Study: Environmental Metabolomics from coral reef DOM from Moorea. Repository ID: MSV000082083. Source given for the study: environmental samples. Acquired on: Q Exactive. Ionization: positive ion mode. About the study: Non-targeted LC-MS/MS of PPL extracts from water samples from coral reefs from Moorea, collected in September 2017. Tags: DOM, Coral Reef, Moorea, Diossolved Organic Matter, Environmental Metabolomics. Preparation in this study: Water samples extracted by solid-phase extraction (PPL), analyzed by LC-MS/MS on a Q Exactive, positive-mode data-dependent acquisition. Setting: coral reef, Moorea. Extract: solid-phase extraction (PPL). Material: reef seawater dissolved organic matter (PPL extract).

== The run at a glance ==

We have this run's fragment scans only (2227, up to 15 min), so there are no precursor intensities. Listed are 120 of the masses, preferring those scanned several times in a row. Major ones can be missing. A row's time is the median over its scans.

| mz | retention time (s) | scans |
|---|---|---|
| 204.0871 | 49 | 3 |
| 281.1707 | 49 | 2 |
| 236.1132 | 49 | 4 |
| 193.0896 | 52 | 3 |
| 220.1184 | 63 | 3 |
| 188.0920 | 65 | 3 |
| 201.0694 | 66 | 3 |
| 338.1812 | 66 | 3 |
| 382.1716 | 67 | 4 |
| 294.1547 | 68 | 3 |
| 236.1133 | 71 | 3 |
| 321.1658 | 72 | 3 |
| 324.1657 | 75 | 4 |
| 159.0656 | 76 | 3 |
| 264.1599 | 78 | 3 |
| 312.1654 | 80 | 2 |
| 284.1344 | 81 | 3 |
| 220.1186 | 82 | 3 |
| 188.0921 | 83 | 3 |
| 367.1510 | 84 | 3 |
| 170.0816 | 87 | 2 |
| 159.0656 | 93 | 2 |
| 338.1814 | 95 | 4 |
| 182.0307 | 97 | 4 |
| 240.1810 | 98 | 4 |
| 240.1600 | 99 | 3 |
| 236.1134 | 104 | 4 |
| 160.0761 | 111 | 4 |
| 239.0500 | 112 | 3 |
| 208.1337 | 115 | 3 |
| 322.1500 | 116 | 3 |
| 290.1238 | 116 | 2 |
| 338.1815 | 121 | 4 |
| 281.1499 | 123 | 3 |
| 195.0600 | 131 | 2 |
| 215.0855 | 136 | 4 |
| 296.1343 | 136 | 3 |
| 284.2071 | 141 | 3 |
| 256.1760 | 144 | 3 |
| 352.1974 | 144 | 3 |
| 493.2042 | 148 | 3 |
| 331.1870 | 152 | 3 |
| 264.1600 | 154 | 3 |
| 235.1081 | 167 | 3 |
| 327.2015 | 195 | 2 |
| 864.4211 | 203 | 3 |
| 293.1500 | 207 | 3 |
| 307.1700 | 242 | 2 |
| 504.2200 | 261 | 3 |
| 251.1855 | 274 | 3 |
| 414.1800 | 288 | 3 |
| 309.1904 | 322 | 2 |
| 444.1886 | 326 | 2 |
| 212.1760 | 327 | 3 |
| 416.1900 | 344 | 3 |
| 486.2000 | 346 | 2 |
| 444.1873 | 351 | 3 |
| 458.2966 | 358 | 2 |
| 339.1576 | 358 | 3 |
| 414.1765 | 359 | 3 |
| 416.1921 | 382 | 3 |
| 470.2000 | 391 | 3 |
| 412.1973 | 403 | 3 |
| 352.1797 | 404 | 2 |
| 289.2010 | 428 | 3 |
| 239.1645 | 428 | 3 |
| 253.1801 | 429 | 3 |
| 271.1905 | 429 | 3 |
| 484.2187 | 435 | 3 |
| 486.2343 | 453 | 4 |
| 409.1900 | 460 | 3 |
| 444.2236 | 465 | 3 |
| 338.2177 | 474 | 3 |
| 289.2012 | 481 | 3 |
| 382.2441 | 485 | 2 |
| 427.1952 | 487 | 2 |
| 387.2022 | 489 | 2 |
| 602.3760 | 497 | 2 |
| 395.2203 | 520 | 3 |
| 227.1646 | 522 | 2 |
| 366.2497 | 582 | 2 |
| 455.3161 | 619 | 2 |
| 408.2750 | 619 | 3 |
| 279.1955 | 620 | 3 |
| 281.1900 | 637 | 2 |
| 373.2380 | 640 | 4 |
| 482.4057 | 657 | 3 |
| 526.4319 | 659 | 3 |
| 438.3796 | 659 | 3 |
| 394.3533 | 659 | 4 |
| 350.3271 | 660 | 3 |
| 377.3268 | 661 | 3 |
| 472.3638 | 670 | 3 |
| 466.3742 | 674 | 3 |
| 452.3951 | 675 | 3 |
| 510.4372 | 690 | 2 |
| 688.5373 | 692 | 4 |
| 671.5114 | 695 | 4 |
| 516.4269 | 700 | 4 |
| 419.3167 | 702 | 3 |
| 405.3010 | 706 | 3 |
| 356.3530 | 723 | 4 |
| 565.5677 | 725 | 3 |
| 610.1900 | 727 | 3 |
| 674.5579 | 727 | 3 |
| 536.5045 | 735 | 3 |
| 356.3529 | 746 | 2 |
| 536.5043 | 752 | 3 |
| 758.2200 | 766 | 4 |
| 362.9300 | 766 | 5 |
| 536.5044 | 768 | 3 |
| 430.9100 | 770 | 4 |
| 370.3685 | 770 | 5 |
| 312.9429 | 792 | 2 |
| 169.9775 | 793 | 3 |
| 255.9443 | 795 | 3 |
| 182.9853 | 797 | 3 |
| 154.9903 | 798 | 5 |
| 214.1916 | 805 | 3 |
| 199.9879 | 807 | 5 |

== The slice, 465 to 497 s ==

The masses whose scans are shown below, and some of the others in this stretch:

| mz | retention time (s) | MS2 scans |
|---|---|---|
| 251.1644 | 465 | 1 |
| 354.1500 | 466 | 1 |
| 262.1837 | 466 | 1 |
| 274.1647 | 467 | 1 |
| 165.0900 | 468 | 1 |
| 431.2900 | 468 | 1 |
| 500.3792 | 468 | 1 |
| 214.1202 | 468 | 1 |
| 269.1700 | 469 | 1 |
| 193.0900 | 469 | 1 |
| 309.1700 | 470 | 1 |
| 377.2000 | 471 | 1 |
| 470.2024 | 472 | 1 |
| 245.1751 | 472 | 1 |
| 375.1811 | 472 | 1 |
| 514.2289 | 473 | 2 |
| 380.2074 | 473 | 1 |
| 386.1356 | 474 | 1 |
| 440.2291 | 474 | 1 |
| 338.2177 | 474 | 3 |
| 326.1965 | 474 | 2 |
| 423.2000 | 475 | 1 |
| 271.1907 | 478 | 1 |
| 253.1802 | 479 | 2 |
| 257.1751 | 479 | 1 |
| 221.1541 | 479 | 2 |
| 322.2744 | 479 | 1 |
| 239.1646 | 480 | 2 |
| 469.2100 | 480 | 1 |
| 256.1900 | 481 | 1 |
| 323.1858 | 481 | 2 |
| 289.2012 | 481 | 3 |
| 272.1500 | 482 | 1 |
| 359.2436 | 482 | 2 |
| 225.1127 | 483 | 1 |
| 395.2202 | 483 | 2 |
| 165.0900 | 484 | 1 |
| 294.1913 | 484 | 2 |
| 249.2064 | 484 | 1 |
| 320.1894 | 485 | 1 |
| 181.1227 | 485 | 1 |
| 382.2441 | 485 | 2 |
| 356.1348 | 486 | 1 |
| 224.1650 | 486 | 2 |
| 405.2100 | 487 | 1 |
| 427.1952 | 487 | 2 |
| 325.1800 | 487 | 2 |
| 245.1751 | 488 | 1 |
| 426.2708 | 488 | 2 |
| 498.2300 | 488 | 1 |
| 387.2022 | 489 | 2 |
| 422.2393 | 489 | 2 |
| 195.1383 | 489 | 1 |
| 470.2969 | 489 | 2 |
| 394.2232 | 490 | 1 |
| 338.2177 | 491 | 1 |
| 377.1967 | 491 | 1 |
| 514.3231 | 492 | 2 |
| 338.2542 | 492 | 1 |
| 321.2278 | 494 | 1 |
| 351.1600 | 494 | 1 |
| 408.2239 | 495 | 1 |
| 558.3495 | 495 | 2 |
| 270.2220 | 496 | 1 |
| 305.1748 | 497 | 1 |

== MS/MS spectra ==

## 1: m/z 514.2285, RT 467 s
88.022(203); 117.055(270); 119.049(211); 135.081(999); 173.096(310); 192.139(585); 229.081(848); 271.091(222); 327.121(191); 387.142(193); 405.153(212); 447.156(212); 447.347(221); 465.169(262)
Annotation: Tentative composition C24H36NO11+.

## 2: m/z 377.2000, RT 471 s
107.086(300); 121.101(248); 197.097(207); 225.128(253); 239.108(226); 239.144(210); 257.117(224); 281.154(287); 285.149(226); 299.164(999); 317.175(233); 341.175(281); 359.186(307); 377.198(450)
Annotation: Fragments with one fitting formula: 121.101 C9H13+, 107.086 C8H11+. No formula scored well. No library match.

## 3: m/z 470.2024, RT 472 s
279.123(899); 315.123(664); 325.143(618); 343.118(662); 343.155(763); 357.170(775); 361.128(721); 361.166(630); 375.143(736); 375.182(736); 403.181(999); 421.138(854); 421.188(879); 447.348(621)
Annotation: Likely formula C22H28O10 ([M+NH4]+, ion C22H32NO10+).
Assigned peaks: m/z 279.123 C15H19O5+ | m/z 325.143 C20H21O4+ | m/z 343.118 C19H19O6+ | m/z 343.155 C20H23O5+ | m/z 357.170 C21H25O5+ | m/z 361.128 C19H21O7+ | m/z 361.166 C20H25O6+ | m/z 375.182 C21H27O6+ (loss of CH5NO4)

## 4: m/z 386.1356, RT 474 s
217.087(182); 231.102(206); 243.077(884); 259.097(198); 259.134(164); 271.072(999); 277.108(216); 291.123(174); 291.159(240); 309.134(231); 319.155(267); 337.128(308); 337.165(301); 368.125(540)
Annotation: Neutral losses: H2O to 368.125. Candidate ion formulas, none certain: C19H20N3O6+ 0.77. Top candidate: [M+H]+ of C19H19N3O6. Under C19H20N3O6+: assigned ions: 368.125 C19H18N3O5+, 291.123 C16H19O5+, 277.108 C15H17O5+, 271.072 C14H11N2O4+, 259.134 C16H19O3+, 259.097 C15H15O4+, 243.077 C13H11N2O3+, 231.102 C14H15O3+, 217.087 C13H13O3+. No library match.

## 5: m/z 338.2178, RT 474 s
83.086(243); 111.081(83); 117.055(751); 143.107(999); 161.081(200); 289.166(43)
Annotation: Likely formula C15H28O7 ([M+NH4]+, ion C15H32NO7+).
Assigned peaks: m/z 83.086 C6H11+ | m/z 111.081 C7H11O+ | m/z 117.055 C5H9O3+ | m/z 143.107 C8H15O2+ | m/z 161.081 C7H13O4+

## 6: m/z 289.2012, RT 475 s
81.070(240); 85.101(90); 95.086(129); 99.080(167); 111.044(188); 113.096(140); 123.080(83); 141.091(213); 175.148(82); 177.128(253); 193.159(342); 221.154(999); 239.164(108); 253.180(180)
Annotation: Likely formula C15H28O5 ([M+H]+, ion C15H29O5+).
Assigned peaks: m/z 81.070 C6H9+ | m/z 85.101 C6H13+ | m/z 95.086 C7H11+ | m/z 99.080 C6H11O+ | m/z 111.044 C6H7O2+ | m/z 113.096 C7H13O+ | m/z 123.080 C8H11O+ | m/z 141.091 C8H13O2+ | m/z 175.148 C13H19+ | m/z 177.128 C12H17O+ | m/z 193.159 C13H21O+ | m/z 221.154 C14H21O2+ | m/z 239.164 C14H23O3+ | m/z 253.180 C15H25O3+ (loss of 2 H2O)

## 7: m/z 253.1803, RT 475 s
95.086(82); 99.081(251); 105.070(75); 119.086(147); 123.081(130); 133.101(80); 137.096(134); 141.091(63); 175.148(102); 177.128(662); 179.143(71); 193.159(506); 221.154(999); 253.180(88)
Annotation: Appears at about the same time as scan 6, and the two masses fit one molecule, C15H28O5, as [M+H]+ there and [M+H-2H2O]+ here. That would make the ion C15H25O3+.
Assigned peaks: m/z 95.086 C7H11+ | m/z 99.081 C6H11O+ | m/z 105.070 C8H9+ | m/z 119.086 C9H11+ | m/z 123.081 C8H11O+ | m/z 133.101 C10H13+ | m/z 137.096 C9H13O+ | m/z 141.091 C8H13O2+ | m/z 175.148 C13H19+ (loss of C2H6O3) | m/z 177.128 C12H17O+ (loss of C3H8O2) | m/z 179.143 C12H19O+ (loss of C3H6O2) | m/z 193.159 C13H21O+ (loss of C2H4O2) | m/z 221.154 C14H21O2+ (loss of CH4O) | m/z 253.180 C15H25O3+ (precursor)

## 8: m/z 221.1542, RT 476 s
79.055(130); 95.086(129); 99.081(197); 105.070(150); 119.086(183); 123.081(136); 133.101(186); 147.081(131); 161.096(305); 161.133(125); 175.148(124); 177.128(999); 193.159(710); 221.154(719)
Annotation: The ion is C14H21O2+.
Assigned peaks: m/z 79.055 C6H7+ | m/z 95.086 C7H11+ | m/z 99.081 C6H11O+ | m/z 105.070 C8H9+ | m/z 119.086 C9H11+ | m/z 123.081 C8H11O+ (loss of C6H10O) | m/z 133.101 C10H13+ (loss of C4H8O2) | m/z 147.081 C10H11O+ (loss of C4H10O) | m/z 161.096 C11H13O+ (loss of C3H8O) | m/z 161.133 C12H17+ (loss of C2H4O2) | m/z 175.148 C13H19+ (loss of CH2O2) | m/z 177.128 C12H17O+ (loss of C2H4O) | m/z 193.159 C13H21O+ (loss of CO) | m/z 221.154 C14H21O2+ (precursor)

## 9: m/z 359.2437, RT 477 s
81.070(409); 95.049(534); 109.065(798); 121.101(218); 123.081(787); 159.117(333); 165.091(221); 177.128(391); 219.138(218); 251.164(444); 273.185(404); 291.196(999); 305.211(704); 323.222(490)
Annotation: Likely formula C19H34O6 ([M+H]+, ion C19H35O6+).
Assigned peaks: m/z 81.070 C6H9+ | m/z 95.049 C6H7O+ | m/z 109.065 C7H9O+ | m/z 121.101 C9H13+ | m/z 123.081 C8H11O+ | m/z 159.117 C12H15+ | m/z 165.091 C10H13O2+ | m/z 177.128 C12H17O+ | m/z 273.185 C18H25O2+ | m/z 291.196 C18H27O3+ | m/z 305.211 C19H29O3+ (loss of 3 H2O) | m/z 323.222 C19H31O4+ (loss of 2 H2O)

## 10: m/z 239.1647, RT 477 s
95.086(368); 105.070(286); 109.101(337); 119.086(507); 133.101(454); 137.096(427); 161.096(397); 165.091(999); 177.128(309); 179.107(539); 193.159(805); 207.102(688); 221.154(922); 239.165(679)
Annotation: The ion is C14H23O3+.
Assigned peaks: m/z 95.086 C7H11+ | m/z 105.070 C8H9+ | m/z 109.101 C8H13+ | m/z 119.086 C9H11+ | m/z 133.101 C10H13+ | m/z 137.096 C9H13O+ | m/z 161.096 C11H13O+ | m/z 165.091 C10H13O2+ (loss of C4H10O) | m/z 177.128 C12H17O+ (loss of C2H6O2) | m/z 179.107 C11H15O2+ (loss of C3H8O) | m/z 193.159 C13H21O+ (loss of CH2O2) | m/z 221.154 C14H21O2+ (loss of H2O) | m/z 239.165 C14H23O3+ (precursor)

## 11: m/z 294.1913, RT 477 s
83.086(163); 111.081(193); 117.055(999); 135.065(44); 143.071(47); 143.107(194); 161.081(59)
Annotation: Likely formula C13H24O6 ([M+NH4]+, ion C13H28NO6+).
Assigned peaks: m/z 83.086 C6H11+ | m/z 111.081 C7H11O+ | m/z 117.055 C5H9O3+ | m/z 135.065 C5H11O4+ | m/z 143.071 C7H11O3+ | m/z 143.107 C8H15O2+ | m/z 161.081 C7H13O4+

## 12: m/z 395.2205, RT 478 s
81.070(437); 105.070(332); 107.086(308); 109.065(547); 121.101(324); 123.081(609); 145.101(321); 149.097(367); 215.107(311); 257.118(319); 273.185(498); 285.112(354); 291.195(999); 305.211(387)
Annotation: Tentative composition C19H36ClO6+. This ion alone may not settle the call.
Assigned peaks: m/z 81.070 C6H9+ | m/z 105.070 C8H9+ | m/z 107.086 C8H11+ | m/z 109.065 C7H9O+ | m/z 121.101 C9H13+ | m/z 123.081 C8H11O+ | m/z 145.101 C11H13+ | m/z 149.097 C10H13O+ | m/z 273.185 C18H25O2+ | m/z 291.195 C18H27O3+ | m/z 305.211 C19H29O3+

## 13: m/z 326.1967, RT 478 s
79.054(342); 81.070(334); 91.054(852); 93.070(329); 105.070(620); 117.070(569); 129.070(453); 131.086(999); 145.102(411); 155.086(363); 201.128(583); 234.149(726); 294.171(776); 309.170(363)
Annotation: The ion is C17H28NO5+.
Assigned peaks: m/z 79.054 C6H7+ | m/z 81.070 C6H9+ | m/z 91.054 C7H7+ | m/z 93.070 C7H9+ | m/z 105.070 C8H9+ | m/z 117.070 C9H9+ | m/z 129.070 C10H9+ | m/z 131.086 C10H11+ | m/z 145.102 C11H13+ | m/z 155.086 C12H11+ | m/z 201.128 C14H17O+ | m/z 234.149 C14H20NO2+ (loss of C3H8O3) | m/z 294.171 C16H24NO4+ (loss of CH4O) | m/z 309.170 C17H25O5+ (loss of NH3)

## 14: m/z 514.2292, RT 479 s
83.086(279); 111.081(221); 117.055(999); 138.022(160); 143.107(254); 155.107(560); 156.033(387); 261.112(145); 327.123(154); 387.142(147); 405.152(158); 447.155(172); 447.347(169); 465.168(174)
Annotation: Tentative composition C24H36NO11+. The call may need more than this one scan.
Assigned peaks: m/z 83.086 C6H11+ | m/z 111.081 C7H11O+ | m/z 117.055 C5H9O3+ | m/z 143.107 C8H15O2+ | m/z 155.107 C9H15O2+ | m/z 261.112 C15H17O4+

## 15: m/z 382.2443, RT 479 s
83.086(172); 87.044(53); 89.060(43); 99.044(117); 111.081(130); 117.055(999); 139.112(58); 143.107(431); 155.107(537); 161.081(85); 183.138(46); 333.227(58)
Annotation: Likely formula C17H32O8 ([M+NH4]+, ion C17H36NO8+). Likely class: Carboxylic acids and derivatives.
Assigned peaks: m/z 83.086 C6H11+ | m/z 87.044 C4H7O2+ | m/z 89.060 C4H9O2+ | m/z 99.044 C5H7O2+ | m/z 111.081 C7H11O+ | m/z 117.055 C5H9O3+ | m/z 139.112 C9H15O+ | m/z 143.107 C8H15O2+ | m/z 155.107 C9H15O2+ | m/z 161.081 C7H13O4+ | m/z 183.138 C11H19O2+

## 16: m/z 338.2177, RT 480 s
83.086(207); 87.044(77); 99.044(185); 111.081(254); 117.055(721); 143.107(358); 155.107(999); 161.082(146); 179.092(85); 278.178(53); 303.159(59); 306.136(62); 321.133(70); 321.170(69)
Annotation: Likely formula C15H28O7 ([M+NH4]+, ion C15H32NO7+).
Assigned peaks: m/z 83.086 C6H11+ | m/z 87.044 C4H7O2+ | m/z 99.044 C5H7O2+ | m/z 111.081 C7H11O+ | m/z 117.055 C5H9O3+ | m/z 143.107 C8H15O2+ | m/z 155.107 C9H15O2+ | m/z 161.082 C7H13O4+ | m/z 179.092 C7H15O5+

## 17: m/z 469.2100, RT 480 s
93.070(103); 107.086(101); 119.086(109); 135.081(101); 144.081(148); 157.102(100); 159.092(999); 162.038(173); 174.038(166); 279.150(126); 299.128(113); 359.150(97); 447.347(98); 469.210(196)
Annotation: Fragments with one fitting formula: 159.092 C10H11N2+, 157.102 C12H13+, 144.081 C10H10N+, 135.081 C9H11O+, 119.086 C9H11+, 107.086 C8H11+, 93.070 C7H9+. Often a marker: 159.092 (tryptophan immonium); isomers are possible. No formula scored well. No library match.

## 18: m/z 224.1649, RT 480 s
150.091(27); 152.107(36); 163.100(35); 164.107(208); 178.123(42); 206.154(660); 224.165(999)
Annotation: The ion is C13H22NO2+.
Assigned peaks: m/z 150.091 C9H12NO+ (loss of C4H10O) | m/z 152.107 C9H14NO+ (loss of C4H8O) | m/z 164.107 C10H14NO+ (loss of C3H8O) | m/z 178.123 C11H16NO+ (loss of C2H6O) | m/z 206.154 C13H20NO+ (loss of H2O) | m/z 224.165 C13H22NO2+ (precursor)

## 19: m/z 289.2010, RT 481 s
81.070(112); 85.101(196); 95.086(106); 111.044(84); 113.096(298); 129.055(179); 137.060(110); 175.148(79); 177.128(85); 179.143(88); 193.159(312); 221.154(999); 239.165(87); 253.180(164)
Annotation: Likely formula C15H28O5 ([M+H]+, ion C15H29O5+).
Assigned peaks: m/z 81.070 C6H9+ | m/z 85.101 C6H13+ | m/z 95.086 C7H11+ | m/z 111.044 C6H7O2+ | m/z 113.096 C7H13O+ | m/z 129.055 C6H9O3+ | m/z 137.060 C8H9O2+ | m/z 175.148 C13H19+ | m/z 177.128 C12H17O+ | m/z 179.143 C12H19O+ | m/z 193.159 C13H21O+ | m/z 221.154 C14H21O2+ | m/z 239.165 C14H23O3+ | m/z 253.180 C15H25O3+ (loss of 2 H2O)

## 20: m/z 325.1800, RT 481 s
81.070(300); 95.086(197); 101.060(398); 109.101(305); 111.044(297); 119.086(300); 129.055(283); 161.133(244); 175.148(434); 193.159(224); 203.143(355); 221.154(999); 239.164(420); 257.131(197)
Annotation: Tentative composition C21H25O3+. A better scan would help confirm this.
Assigned peaks: m/z 81.070 C6H9+ | m/z 95.086 C7H11+ | m/z 101.060 C5H9O2+ | m/z 109.101 C8H13+ | m/z 111.044 C6H7O2+ | m/z 119.086 C9H11+ | m/z 129.055 C6H9O3+ | m/z 161.133 C12H17+ | m/z 175.148 C13H19+ | m/z 193.159 C13H21O+ | m/z 203.143 C14H19O+ | m/z 221.154 C14H21O2+

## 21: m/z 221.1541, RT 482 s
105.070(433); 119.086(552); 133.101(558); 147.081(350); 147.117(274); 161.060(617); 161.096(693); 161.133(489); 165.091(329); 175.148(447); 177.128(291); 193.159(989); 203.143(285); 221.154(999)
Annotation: The ion is C14H21O2+.
Assigned peaks: m/z 105.070 C8H9+ | m/z 119.086 C9H11+ | m/z 133.101 C10H13+ (loss of C4H8O2) | m/z 147.081 C10H11O+ (loss of C4H10O) | m/z 147.117 C11H15+ (loss of C3H6O2) | m/z 161.096 C11H13O+ (loss of C3H8O) | m/z 161.133 C12H17+ (loss of C2H4O2) | m/z 165.091 C10H13O2+ (loss of C4H8) | m/z 175.148 C13H19+ (loss of CH2O2) | m/z 177.128 C12H17O+ (loss of C2H4O) | m/z 193.159 C13H21O+ (loss of CO) | m/z 203.143 C14H19O+ (loss of H2O) | m/z 221.154 C14H21O2+ (precursor)

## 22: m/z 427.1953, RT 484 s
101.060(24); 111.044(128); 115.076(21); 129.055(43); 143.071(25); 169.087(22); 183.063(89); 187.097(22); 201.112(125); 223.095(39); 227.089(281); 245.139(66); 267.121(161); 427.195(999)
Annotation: Likely formula C19H32O9 ([M+Na]+, ion C19H32NaO9+).
Assigned peaks: m/z 101.060 C5H9O2+ | m/z 111.044 C6H7O2+ | m/z 115.076 C6H11O2+ | m/z 129.055 C6H9O3+ | m/z 143.071 C7H11O3+ | m/z 169.087 C9H13O3+ | m/z 183.063 C7H12NaO4+ | m/z 187.097 C9H15O4+ | m/z 201.112 C10H17O4+ | m/z 223.095 C10H16NaO4+ | m/z 227.089 C9H16NaO5+ | m/z 245.139 C12H21O5+ | m/z 267.121 C12H20NaO5+ | m/z 427.195 C19H32NaO9+ (precursor)

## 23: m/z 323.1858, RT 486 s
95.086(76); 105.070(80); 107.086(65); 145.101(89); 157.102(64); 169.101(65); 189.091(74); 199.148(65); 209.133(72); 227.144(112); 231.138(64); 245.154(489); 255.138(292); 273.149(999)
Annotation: Likely formula C18H26O5 ([M+H]+, ion C18H27O5+).
Assigned peaks: m/z 95.086 C7H11+ | m/z 105.070 C8H9+ | m/z 107.086 C8H11+ | m/z 145.101 C11H13+ | m/z 157.102 C12H13+ | m/z 169.101 C13H13+ | m/z 189.091 C12H13O2+ | m/z 199.148 C15H19+ | m/z 209.133 C16H17+ | m/z 227.144 C16H19O+ | m/z 231.138 C15H19O2+ (loss of C3H8O3) | m/z 245.154 C16H21O2+ (loss of C2H6O3) | m/z 255.138 C17H19O2+ | m/z 273.149 C17H21O3+

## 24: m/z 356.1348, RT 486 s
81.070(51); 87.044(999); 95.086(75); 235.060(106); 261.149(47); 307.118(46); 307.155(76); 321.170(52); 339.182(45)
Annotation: Tentative composition C16H22NO8+.
Assigned peaks: m/z 81.070 C6H9+ | m/z 87.044 C4H7O2+ | m/z 95.086 C7H11+ | m/z 235.060 C12H11O5+

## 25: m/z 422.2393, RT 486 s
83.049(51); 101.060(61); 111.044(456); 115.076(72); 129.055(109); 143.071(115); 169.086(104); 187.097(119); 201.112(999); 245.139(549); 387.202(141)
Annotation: Appears at about the same time as scan 22, and together they fit one molecule, C19H32O9, as [M+Na]+ there and [M+NH4]+ here. So this ion is probably C19H36NO9+.
Assigned peaks: m/z 83.049 C5H7O+ | m/z 101.060 C5H9O2+ | m/z 111.044 C6H7O2+ | m/z 115.076 C6H11O2+ | m/z 129.055 C6H9O3+ | m/z 143.071 C7H11O3+ | m/z 169.086 C9H13O3+ | m/z 187.097 C9H15O4+ | m/z 201.112 C10H17O4+ | m/z 245.139 C12H21O5+ | m/z 387.202 C19H31O8+ (loss of H2O + NH3)

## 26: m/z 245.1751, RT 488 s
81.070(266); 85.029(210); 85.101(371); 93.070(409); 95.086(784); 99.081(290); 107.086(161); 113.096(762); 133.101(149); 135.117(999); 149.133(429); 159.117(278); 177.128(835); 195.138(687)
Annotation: Likely formula C13H24O4 ([M+H]+, ion C13H25O4+).
Assigned peaks: m/z 81.070 C6H9+ | m/z 85.029 C4H5O2+ | m/z 85.101 C6H13+ | m/z 93.070 C7H9+ | m/z 95.086 C7H11+ | m/z 99.081 C6H11O+ | m/z 107.086 C8H11+ | m/z 113.096 C7H13O+ | m/z 133.101 C10H13+ | m/z 135.117 C10H15+ | m/z 149.133 C11H17+ | m/z 159.117 C12H15+ | m/z 177.128 C12H17O+ | m/z 195.138 C12H19O2+

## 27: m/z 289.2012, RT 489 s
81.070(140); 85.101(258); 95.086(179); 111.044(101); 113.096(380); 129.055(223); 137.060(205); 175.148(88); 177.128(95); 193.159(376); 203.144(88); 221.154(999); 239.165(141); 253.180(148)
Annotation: The ion is C15H29O5+. Possibly formed in the source.
Assigned peaks: m/z 81.070 C6H9+ | m/z 85.101 C6H13+ | m/z 95.086 C7H11+ | m/z 111.044 C6H7O2+ | m/z 113.096 C7H13O+ | m/z 129.055 C6H9O3+ | m/z 137.060 C8H9O2+ | m/z 175.148 C13H19+ | m/z 177.128 C12H17O+ | m/z 193.159 C13H21O+ | m/z 203.144 C14H19O+ | m/z 221.154 C14H21O2+ | m/z 239.165 C14H23O3+ | m/z 253.180 C15H25O3+ (loss of 2 H2O)

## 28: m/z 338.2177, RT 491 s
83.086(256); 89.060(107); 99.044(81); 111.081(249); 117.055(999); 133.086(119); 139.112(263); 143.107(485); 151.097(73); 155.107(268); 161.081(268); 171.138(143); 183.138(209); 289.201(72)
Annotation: Likely formula C15H28O7 ([M+NH4]+, ion C15H32NO7+).
Assigned peaks: m/z 83.086 C6H11+ | m/z 89.060 C4H9O2+ | m/z 99.044 C5H7O2+ | m/z 111.081 C7H11O+ | m/z 117.055 C5H9O3+ | m/z 133.086 C6H13O3+ | m/z 139.112 C9H15O+ | m/z 143.107 C8H15O2+ | m/z 151.097 C6H15O4+ | m/z 155.107 C9H15O2+ | m/z 161.081 C7H13O4+ | m/z 171.138 C10H19O2+ | m/z 183.138 C11H19O2+

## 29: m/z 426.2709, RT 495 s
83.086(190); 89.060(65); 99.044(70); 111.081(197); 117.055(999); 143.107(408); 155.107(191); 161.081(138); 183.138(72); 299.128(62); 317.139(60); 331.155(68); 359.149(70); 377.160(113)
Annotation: Likely formula C19H36O9 ([M+NH4]+, ion C19H40NO9+).
Structure candidates for C19H36O9 [M+NH4]+, most likely first: COC(=O)CCCCCCOCCOCCOCCOCCOCC(=O)OC (in silico) 0.11 | other 0.89
Assigned peaks: m/z 83.086 C6H11+ | m/z 89.060 C4H9O2+ | m/z 99.044 C5H7O2+ | m/z 111.081 C7H11O+ | m/z 117.055 C5H9O3+ | m/z 143.107 C8H15O2+ | m/z 155.107 C9H15O2+ | m/z 161.081 C7H13O4+ | m/z 183.138 C11H19O2+

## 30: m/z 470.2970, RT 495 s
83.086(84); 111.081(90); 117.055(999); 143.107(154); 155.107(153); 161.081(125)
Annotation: Likely formula C21H40O10 ([M+NH4]+, ion C21H44NO10+).
Structure candidates for C21H40O10 [M+NH4]+, most likely first: COC(=O)CCCCCCOCCOCCOCCOCCOCCOCC(=O)OC (in silico) 0.10 | other 0.90
Assigned peaks: m/z 83.086 C6H11+ | m/z 111.081 C7H11O+ | m/z 117.055 C5H9O3+ | m/z 143.107 C8H15O2+ | m/z 155.107 C9H15O2+ | m/z 161.081 C7H13O4+

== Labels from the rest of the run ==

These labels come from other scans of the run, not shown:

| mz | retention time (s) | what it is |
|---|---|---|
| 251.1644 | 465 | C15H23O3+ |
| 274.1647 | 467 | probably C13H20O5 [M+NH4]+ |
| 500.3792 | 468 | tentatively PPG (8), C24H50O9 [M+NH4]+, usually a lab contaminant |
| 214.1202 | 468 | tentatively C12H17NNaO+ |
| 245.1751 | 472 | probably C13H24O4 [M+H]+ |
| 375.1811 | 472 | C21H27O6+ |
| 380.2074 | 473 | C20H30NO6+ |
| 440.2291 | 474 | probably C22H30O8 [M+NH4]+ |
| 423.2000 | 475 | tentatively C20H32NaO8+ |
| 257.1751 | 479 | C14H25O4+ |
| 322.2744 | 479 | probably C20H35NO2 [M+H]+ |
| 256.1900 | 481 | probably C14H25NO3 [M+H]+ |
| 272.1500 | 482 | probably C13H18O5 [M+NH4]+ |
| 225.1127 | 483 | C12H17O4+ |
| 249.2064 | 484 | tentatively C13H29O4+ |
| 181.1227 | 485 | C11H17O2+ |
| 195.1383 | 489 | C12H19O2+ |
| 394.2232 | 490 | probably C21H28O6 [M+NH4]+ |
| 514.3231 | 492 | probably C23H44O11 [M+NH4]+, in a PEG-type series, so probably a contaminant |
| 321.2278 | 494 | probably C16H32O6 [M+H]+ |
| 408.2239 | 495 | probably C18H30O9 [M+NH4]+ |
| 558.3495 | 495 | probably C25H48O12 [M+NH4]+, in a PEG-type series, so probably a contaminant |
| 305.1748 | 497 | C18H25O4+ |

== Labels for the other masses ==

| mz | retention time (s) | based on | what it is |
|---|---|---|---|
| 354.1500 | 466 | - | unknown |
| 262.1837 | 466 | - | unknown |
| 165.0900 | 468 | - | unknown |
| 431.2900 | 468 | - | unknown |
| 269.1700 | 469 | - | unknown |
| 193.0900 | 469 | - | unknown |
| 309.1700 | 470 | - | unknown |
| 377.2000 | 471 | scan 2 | unknown |
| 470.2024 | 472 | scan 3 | probably C22H28O10 [M+NH4]+ |
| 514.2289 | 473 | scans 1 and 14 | tentatively C24H36NO11+ |
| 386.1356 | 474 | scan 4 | unknown |
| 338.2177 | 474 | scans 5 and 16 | probably C15H28O7 [M+NH4]+, in a PEG-type series, so probably a contaminant |
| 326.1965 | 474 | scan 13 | C17H28NO5+ |
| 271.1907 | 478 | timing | probably [M+H-H2O]+ of the molecule that gives 289.2012 (C15H28O5) |
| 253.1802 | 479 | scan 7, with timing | probably [M+H-2H2O]+ of the molecule that gives 289.2012 (C15H28O5) |
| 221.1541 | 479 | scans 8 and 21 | C14H21O2+ |
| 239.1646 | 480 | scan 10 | C14H23O3+ |
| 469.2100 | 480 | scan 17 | unknown |
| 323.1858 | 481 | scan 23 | probably C18H26O5 [M+H]+ |
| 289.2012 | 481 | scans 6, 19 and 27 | probably C15H28O5 [M+H]+ |
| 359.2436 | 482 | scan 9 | probably C19H34O6 [M+H]+ |
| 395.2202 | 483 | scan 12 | tentatively C19H36ClO6+ |
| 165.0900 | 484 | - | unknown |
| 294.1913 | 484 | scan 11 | probably C13H24O6 [M+NH4]+, in a PEG-type series, so probably a contaminant |
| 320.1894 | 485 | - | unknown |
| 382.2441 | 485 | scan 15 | probably C17H32O8 [M+NH4]+, in a PEG-type series, so probably a contaminant |
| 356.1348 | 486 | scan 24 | tentatively C16H22NO8+ |
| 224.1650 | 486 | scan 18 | C13H22NO2+ |
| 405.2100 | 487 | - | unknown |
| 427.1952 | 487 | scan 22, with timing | probably [M+Na]+ of the molecule that gives 422.2393 (C19H32O9) |
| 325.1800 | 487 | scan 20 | tentatively C21H25O3+ |
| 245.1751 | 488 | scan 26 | probably C13H24O4 [M+H]+ |
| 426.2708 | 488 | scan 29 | probably C19H36O9 [M+NH4]+, in a PEG-type series, so probably a contaminant |
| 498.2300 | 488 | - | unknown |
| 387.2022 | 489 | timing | probably [M+H-H2O]+ of the molecule that gives 422.2393 (C19H32O9) |
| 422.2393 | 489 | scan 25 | probably C19H32O9 [M+NH4]+ |
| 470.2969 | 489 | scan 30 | probably C21H40O10 [M+NH4]+, in a PEG-type series, so probably a contaminant |
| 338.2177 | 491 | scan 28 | probably C15H28O7 [M+NH4]+, in a PEG-type series, so probably a contaminant |
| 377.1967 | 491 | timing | probably [M+H]+ of the molecule that gives 394.2232 (C21H28O6) |
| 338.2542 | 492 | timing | probably [M+NH4]+ of the molecule that gives 321.2278 (C16H32O6) |
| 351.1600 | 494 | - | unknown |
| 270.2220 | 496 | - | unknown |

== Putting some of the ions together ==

- At 481 s, 3 masses probably come from one molecule, C15H28O5: 289.2012 [M+H]+, 271.1907 [M+H-H2O]+ and 253.1802 [M+H-2H2O]+.
- At 489 s, 3 masses probably come from one molecule, C19H32O9: 422.2393 [M+NH4]+, 427.1952 [M+Na]+ and 387.2022 [M+H-H2O]+.
- At 490 s, 2 masses probably come from one molecule, C21H28O6: 394.2232 [M+NH4]+ and 377.1967 [M+H]+.
- At 494 s, 2 masses probably come from one molecule, C16H32O6: 321.2278 [M+H]+ and 338.2542 [M+NH4]+.